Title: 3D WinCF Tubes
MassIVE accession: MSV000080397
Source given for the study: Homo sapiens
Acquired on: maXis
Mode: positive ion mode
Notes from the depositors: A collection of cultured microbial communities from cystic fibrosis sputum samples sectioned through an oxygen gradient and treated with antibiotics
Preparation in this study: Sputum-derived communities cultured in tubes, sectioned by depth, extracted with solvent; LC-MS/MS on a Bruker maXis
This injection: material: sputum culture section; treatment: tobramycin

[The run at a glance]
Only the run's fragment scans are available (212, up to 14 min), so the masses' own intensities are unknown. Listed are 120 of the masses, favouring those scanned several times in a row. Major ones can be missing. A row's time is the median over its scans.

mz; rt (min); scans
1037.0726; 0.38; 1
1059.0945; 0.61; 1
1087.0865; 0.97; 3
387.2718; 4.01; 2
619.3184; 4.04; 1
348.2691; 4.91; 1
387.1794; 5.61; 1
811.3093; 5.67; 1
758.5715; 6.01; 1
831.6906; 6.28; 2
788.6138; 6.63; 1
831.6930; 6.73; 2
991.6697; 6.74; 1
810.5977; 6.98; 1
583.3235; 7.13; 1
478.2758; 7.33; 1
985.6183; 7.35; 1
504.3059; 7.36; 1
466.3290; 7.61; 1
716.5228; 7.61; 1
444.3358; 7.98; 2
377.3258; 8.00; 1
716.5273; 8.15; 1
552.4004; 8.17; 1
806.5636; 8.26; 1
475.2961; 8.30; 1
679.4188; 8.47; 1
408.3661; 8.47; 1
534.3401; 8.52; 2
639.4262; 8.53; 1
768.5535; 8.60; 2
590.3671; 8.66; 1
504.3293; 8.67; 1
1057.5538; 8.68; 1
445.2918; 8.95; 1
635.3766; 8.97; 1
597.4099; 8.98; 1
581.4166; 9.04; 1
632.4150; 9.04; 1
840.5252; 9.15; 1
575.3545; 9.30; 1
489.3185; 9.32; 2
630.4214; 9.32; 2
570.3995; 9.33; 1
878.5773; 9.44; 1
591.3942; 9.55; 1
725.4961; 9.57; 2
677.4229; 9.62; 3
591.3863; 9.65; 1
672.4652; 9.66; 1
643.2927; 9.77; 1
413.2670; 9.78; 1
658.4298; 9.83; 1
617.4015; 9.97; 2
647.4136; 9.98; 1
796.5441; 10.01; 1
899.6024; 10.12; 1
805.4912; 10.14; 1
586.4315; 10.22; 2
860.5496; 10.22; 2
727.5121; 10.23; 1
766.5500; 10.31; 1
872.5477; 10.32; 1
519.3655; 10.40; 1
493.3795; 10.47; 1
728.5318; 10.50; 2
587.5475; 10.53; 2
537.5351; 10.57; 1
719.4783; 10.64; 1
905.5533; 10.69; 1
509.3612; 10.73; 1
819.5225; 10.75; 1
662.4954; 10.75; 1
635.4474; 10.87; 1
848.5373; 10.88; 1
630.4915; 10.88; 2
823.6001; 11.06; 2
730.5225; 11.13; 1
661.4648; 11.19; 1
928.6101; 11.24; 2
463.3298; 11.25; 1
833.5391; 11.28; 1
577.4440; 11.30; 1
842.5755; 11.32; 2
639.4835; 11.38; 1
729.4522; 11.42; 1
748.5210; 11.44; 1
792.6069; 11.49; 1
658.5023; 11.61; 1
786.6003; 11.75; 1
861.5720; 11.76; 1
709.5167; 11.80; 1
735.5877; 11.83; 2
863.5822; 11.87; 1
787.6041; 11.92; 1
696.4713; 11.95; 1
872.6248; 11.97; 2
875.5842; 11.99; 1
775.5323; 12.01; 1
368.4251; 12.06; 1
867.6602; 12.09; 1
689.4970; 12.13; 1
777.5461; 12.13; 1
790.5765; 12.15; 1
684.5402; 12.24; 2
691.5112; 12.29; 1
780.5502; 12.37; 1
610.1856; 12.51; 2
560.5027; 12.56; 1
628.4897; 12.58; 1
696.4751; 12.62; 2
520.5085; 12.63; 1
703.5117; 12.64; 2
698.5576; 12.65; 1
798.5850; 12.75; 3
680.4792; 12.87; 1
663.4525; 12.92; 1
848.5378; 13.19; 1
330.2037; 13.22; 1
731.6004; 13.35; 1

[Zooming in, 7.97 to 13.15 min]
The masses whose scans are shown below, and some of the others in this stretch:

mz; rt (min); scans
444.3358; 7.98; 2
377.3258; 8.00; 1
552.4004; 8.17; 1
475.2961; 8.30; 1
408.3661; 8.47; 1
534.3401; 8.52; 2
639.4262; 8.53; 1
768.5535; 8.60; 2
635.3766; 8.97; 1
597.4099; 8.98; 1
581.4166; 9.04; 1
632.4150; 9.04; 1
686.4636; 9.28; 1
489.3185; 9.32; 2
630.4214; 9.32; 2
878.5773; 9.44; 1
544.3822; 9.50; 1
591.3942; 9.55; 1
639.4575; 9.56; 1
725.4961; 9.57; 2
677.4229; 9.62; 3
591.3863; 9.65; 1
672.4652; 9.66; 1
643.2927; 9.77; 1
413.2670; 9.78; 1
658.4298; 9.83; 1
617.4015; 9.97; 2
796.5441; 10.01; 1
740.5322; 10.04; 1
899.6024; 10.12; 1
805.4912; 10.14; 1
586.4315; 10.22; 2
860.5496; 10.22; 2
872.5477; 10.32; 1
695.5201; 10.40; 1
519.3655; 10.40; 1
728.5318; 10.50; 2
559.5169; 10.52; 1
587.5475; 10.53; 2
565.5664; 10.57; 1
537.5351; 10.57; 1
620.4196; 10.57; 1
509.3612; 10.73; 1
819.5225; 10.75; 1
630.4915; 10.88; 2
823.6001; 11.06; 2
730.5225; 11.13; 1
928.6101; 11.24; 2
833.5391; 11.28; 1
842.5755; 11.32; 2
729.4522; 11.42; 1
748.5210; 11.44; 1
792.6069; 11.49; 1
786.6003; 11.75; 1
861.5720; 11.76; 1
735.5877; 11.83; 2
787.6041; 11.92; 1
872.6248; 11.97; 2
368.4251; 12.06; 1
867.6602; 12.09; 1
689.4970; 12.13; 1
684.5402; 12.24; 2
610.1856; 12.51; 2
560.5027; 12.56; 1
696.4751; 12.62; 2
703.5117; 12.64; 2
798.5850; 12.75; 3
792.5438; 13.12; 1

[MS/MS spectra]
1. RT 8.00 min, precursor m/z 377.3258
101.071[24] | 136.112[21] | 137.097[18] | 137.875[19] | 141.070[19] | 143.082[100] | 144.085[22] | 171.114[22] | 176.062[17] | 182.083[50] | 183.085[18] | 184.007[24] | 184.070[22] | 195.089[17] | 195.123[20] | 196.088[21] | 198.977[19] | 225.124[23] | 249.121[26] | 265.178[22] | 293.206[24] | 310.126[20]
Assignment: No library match. No confident formula. Fragments with one fitting formula: 141.070 C11H9+, 137.097 C9H13O+, 136.112 C9H14N+, 101.071 C4H9N2O+.

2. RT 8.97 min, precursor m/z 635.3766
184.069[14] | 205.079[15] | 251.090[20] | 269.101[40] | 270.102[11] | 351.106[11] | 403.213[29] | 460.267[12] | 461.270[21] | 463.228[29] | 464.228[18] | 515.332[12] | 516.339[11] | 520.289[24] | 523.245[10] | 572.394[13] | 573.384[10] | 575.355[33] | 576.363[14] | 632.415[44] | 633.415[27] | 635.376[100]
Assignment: Likely formula C33H56O10 ([M+Na]+, ion C33H56NaO10+).

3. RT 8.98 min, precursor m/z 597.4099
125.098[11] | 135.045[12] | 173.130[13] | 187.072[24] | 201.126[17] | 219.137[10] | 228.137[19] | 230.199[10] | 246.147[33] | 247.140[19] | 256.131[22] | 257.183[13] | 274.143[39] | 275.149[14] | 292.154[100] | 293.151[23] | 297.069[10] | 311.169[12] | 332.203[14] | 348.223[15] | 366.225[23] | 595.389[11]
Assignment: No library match. Formula candidates: C32H57N2O8+, score 0.11.

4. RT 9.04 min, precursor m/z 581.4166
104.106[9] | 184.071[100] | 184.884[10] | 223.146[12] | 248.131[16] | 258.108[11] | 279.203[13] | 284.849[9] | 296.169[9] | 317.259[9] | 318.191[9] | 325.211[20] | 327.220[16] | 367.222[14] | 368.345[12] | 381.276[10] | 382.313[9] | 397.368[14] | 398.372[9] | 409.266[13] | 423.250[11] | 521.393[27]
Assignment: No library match. No confident formula. Losses from the precursor: C2H4O2 to 521.393. Fragments with one fitting formula: 104.106 C5H14NO+.

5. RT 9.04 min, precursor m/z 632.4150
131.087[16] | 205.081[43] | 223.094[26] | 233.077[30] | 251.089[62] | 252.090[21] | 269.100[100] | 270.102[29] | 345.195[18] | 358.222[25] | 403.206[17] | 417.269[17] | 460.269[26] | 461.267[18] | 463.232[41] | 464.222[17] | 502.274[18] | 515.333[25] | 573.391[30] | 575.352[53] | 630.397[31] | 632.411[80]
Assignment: Ion formula probably C36H58NO8+. A better scan would help confirm this.
Assigned peaks:
- 632.411 precursor
- 575.352 C33H51O8+ (loss of C3H7N)
- 515.333 C31H47O6+
- 502.274 C28H40NO7+
- 463.232 C25H35O8+
- 460.269 C26H38NO6+
- 358.222 C18H32NO6+
- 269.100 C13H17O6+
- 251.089 C13H15O5+
- 223.094 C12H15O4+

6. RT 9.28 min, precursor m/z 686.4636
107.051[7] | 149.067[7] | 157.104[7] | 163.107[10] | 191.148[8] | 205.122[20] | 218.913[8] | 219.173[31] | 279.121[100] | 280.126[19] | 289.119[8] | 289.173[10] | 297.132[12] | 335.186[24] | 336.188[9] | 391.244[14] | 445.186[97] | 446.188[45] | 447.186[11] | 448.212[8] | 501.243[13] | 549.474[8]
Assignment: Likely formula C40H60O8 ([M+NH4]+, ion C40H64NO8+). Likely class: Benzene and substituted derivatives.
Assigned peaks:
- 501.243 C28H37O8+
- 445.186 C24H29O8+
- 391.244 C23H35O5+
- 335.186 C19H27O5+
- 297.132 C15H21O6+
- 289.119 C20H17O2+
- 279.121 C15H19O5+
- 219.173 C15H23O+
- 205.122 C13H17O2+
Candidates for C40H60O8 [M+NH4]+, with the chance of each:
- CC(COC=O)(COC(=O)CCc1cc(C(C)(C)C)c(O)c(C(C)(C)C)c1)COC(=O)CCc1cc(C(C)(C)C)c(O)c(C(C)(C)C)c1, p=8%
- CC(C)(C)c1cc(CCC(=O)OCC2(COC(=O)CCc3cc(C(C)(C)C)c(O)c(C(C)(C)C)c3)COCOC2)cc(C(C)(C)C)c1O (in silico), p=4%
- not listed, p=88%

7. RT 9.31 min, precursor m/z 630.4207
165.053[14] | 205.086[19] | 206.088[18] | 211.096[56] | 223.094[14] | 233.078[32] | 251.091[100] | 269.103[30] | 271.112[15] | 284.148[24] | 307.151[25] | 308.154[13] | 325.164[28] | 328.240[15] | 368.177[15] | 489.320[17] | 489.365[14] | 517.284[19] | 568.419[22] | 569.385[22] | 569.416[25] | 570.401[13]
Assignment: Ion formula probably C33H60NO10+.
Assigned peaks:
- 570.401 C31H56NO8+ (loss of C2H4O2)
- 568.419 C32H58NO7+ (loss of CH2O3)
- 325.164 C17H25O6+
- 307.151 C17H23O5+
- 284.148 C14H22NO5+
- 271.112 C20H15O+
- 269.103 C13H17O6+
- 251.091 C13H15O5+
- 211.096 C11H15O4+
- 205.086 C12H13O3+
- 165.053 C9H9O3+

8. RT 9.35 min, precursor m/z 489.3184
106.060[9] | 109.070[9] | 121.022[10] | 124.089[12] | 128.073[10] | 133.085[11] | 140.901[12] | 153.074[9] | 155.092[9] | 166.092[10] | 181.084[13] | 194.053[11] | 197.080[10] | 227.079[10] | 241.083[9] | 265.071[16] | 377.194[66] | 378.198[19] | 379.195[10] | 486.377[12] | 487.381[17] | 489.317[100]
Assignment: Ion formula probably C27H46NaO6+. Another ion of the same compound would help confirm this.

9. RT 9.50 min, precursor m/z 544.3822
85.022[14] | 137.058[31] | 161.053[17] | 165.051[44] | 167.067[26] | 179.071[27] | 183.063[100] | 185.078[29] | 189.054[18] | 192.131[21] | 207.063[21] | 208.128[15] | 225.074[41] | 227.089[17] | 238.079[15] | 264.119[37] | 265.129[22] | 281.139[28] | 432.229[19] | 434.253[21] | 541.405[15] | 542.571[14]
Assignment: Ion formula probably C29H54NO8+. A better scan would help confirm this.
Assigned peaks:
- 281.139 C15H21O5+
- 265.129 C11H21O7+
- 227.089 C11H15O5+
- 225.074 C11H13O5+
- 207.063 C11H11O4+
- 189.054 C11H9O3+
- 183.063 C9H11O4+
- 179.071 C10H11O3+
- 137.058 C8H9O2+

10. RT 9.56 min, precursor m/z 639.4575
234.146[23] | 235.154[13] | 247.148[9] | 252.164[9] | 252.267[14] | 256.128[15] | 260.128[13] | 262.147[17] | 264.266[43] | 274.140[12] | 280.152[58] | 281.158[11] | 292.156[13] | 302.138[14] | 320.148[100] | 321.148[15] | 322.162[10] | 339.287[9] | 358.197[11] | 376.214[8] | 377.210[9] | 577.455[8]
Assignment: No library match. Formula candidates: C35H63N2O8+, score 0.12.

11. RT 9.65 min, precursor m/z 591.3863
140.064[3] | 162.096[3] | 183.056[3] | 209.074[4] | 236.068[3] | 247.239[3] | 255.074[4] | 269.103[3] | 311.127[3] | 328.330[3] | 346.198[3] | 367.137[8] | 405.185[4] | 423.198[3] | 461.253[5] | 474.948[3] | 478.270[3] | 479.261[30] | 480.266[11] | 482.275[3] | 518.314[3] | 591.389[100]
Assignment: Ion formula probably C34H55O8+. A better scan would help confirm this.
Assigned peaks:
- 591.389 precursor
- 479.261 C26H39O8+
- 461.253 C26H37O7+
- 423.198 C22H31O8+
- 367.137 C18H23O8+
- 311.127 C19H19O4+
- 269.103 C13H17O6+

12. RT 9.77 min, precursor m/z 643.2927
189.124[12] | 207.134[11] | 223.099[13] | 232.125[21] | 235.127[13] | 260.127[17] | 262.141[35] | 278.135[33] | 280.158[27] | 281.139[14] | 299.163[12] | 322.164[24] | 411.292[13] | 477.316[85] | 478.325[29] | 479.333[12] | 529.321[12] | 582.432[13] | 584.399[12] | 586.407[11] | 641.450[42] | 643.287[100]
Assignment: Ion formula probably C33H50NaO7P2+. Another ion of the same compound would help confirm this.

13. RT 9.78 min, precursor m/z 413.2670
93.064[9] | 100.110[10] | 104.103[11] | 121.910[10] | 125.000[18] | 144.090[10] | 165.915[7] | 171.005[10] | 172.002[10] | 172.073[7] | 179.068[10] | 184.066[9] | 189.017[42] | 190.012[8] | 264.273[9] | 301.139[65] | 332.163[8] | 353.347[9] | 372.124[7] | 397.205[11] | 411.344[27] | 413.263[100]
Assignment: Tentatively Dioctyl Phthalate, CCCCCCCCOC(=O)c1ccccc1C(=O)OCCCCCCCC or a related isomer (C24H38O4, [M+Na]+).

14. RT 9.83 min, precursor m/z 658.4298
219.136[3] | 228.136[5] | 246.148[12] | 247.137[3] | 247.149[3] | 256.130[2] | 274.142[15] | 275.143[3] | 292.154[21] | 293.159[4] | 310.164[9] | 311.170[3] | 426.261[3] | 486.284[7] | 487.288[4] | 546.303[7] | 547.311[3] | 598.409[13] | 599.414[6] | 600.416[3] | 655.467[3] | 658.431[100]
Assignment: Ion formula probably C36H61NNaO8+. Another ion of the same compound would help confirm this.
Assigned peaks:
- 658.431 precursor
- 600.416 C34H59NNaO6+ (loss of C2H2O2)
- 546.303 C28H45NNaO8+
- 486.284 C26H41NNaO6+
- 426.261 C24H37NNaO4+
- 292.154 C16H22NO4+
- 256.130 C14H19NNaO2+
- 246.148 C15H20NO2+

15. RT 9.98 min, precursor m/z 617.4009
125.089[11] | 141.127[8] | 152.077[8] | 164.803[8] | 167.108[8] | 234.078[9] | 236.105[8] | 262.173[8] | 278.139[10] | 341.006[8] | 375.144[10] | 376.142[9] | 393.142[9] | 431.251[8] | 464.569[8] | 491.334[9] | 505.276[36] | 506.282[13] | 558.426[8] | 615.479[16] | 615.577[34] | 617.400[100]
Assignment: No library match. No confident formula. Fragments with one fitting formula: 167.108 C10H15O2+.

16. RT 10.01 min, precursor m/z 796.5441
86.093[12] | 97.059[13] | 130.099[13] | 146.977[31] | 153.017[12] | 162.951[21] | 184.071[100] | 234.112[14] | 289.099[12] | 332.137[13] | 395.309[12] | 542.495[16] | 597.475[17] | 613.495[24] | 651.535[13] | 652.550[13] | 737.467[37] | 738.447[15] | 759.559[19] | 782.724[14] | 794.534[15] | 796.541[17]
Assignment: Ion formula probably C44H79NO9P+. A better scan would help confirm this.

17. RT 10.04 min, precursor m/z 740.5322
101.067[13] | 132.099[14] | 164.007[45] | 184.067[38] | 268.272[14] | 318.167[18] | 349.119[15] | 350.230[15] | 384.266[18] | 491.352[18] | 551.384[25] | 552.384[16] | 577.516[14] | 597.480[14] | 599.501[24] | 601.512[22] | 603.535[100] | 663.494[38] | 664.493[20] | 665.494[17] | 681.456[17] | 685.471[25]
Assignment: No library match. No confident formula. Losses from the precursor: C3H9N to 681.456, C2H5NO2 to 665.494.

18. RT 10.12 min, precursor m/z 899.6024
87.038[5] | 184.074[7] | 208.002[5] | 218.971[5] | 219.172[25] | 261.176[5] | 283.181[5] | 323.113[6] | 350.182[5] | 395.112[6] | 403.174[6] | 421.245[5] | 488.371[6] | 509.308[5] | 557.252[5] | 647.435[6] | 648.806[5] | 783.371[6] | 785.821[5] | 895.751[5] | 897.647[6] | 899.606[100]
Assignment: Ion formula probably C56H83O9+. Another ion of the same compound would help confirm this.

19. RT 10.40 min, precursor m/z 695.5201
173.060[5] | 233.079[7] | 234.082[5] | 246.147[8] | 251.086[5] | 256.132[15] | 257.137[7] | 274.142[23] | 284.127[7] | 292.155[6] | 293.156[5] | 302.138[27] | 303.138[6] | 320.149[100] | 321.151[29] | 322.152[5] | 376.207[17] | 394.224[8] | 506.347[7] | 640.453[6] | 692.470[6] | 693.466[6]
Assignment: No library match. Formula candidates: C39H71N2O8+, score 0.15.

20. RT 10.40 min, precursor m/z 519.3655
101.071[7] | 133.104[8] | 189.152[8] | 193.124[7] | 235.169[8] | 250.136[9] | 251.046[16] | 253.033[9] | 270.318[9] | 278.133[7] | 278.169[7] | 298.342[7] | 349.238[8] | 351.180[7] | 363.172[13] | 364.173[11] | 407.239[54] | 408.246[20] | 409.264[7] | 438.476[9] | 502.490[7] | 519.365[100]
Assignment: Ion formula probably C29H52NaO6+. A better scan would help confirm this.

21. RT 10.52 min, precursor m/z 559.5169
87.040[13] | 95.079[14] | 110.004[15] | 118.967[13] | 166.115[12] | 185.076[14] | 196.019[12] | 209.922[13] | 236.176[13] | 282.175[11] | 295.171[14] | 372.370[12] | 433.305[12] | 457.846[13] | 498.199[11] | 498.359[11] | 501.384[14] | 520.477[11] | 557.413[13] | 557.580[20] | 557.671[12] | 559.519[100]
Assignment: Ion formula probably C34H68N2NaO2+. Another ion of the same compound would help confirm this. Much of the strong signal is not assigned to this ion.

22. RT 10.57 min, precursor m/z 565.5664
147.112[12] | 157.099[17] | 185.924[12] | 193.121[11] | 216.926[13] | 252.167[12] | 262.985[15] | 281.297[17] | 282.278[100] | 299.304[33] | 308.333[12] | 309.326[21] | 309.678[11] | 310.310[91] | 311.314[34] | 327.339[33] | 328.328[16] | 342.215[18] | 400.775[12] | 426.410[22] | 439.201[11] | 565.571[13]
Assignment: Ion formula probably C36H73N2O2+.
Assigned peaks:
- 565.571 precursor
- 310.310 C20H40NO+
- 309.326 C20H41N2+
- 299.304 C18H39N2O+
- 282.278 C18H36NO+
- 193.121 C12H17O2+
- 147.112 C6H15N2O2+
Candidates for C36H72N2O2 [M+H]+, with the chance of each:
- N-[2-(hexadecanoylamino)ethyl]octadecanamide, CCCCCCCCCCCCCCCCCC(=O)NCCNC(=O)CCCCCCCCCCCCCCC, p=32%
- N-[4-(hexadecanoylamino)butyl]hexadecanamide, CCCCCCCCCCCCCCCC(=O)NCCCCNC(=O)CCCCCCCCCCCCCCC, p=6%
- not listed, p=62%

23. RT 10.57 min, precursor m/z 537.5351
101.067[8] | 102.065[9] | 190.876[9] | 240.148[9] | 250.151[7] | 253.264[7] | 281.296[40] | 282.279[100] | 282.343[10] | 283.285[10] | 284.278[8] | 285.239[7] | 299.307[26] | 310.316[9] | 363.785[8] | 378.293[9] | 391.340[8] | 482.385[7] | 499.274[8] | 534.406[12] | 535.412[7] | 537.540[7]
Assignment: Ion formula probably C34H69N2O2+.
Assigned peaks:
- 537.540 precursor
- 299.307 C18H39N2O+
- 282.279 C18H36NO+
- 281.296 C18H37N2+
- 253.264 C16H33N2+
Candidates for C34H68N2O2 [M+H]+, with the chance of each:
- N-[2-(hexadecanoylamino)ethyl]hexadecanamide, CCCCCCCCCCCCCCCC(=O)NCCNC(=O)CCCCCCCCCCCCCCC, p=31%
- 2-hexyl-N-[2-(2-hexyldecanoylamino)ethyl]decanamide, CCCCCCCCC(CCCCCC)C(=O)NCCNC(=O)C(CCCCCC)CCCCCCCC, p=3%
- not listed, p=66%

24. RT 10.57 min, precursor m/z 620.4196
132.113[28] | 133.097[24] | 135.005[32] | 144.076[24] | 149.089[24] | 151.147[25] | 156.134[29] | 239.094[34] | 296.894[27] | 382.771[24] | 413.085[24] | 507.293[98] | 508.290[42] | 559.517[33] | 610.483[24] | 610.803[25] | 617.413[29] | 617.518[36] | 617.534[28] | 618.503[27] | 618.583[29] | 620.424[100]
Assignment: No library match. No confident formula. Fragments with one fitting formula: 132.113 C5H14N3O+.

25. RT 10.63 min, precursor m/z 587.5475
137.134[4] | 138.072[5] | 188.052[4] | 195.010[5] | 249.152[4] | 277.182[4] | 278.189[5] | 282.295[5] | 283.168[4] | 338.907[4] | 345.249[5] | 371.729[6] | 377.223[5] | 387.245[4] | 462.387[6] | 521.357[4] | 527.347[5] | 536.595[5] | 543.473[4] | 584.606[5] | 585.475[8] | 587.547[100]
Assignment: Ion formula probably C36H72N2NaO2+. Another ion of the same compound would help confirm this.

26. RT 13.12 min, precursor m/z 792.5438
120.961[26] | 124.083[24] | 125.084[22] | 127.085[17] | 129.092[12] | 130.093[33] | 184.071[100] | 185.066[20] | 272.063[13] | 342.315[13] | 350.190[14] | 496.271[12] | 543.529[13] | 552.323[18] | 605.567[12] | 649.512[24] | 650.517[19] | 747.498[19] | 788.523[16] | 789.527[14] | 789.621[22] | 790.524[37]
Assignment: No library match. No confident formula. Fragments with one fitting formula: 129.092 C7H13O2+.

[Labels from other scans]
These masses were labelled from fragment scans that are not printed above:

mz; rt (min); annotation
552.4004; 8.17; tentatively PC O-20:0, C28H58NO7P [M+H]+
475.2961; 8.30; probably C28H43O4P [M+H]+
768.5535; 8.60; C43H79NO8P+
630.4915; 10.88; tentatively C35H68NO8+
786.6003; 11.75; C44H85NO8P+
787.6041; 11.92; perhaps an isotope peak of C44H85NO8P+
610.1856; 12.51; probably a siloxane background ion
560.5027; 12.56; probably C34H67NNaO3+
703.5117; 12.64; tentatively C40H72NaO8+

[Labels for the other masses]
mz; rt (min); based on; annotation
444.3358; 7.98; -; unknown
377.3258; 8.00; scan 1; unknown
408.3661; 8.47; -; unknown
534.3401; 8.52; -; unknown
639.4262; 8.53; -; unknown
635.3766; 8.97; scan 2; probably C33H56O10 [M+Na]+
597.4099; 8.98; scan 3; unknown
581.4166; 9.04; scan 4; unknown
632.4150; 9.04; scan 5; tentatively C36H58NO8+
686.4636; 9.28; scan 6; probably C40H60O8 [M+NH4]+
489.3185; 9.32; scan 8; tentatively C27H46NaO6+
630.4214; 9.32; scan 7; tentatively C33H60NO10+
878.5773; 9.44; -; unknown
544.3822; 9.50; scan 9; tentatively C29H54NO8+
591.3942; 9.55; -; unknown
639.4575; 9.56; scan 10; unknown
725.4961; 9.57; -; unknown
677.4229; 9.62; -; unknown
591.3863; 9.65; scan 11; tentatively C34H55O8+
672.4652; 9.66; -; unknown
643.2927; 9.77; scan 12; tentatively C33H50NaO7P2+
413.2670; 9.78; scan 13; tentatively Dioctyl Phthalate or an isomer, C24H38O4 [M+Na]+, usually a lab contaminant
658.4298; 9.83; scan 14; tentatively C36H61NNaO8+
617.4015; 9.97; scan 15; unknown
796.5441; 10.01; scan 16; tentatively C44H79NO9P+
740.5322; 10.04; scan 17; unknown
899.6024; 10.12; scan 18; tentatively C56H83O9+
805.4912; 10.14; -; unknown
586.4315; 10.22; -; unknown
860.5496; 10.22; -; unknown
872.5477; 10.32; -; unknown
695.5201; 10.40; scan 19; unknown
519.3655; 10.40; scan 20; tentatively C29H52NaO6+
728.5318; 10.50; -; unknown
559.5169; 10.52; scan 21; tentatively C34H68N2NaO2+ (the spectrum may be mixed)
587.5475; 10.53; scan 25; tentatively C36H72N2NaO2+
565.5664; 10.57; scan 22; tentatively C36H73N2O2+
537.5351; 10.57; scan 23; tentatively C34H69N2O2+
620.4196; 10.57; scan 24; unknown
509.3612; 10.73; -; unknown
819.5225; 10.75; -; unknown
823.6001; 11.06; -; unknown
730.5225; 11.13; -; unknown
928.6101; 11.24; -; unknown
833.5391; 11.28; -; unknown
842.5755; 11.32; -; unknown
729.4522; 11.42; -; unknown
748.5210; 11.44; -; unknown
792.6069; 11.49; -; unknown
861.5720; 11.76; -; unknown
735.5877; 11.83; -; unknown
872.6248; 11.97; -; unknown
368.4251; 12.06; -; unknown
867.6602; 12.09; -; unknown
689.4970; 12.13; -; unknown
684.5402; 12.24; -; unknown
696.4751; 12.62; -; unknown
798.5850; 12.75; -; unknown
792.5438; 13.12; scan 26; unknown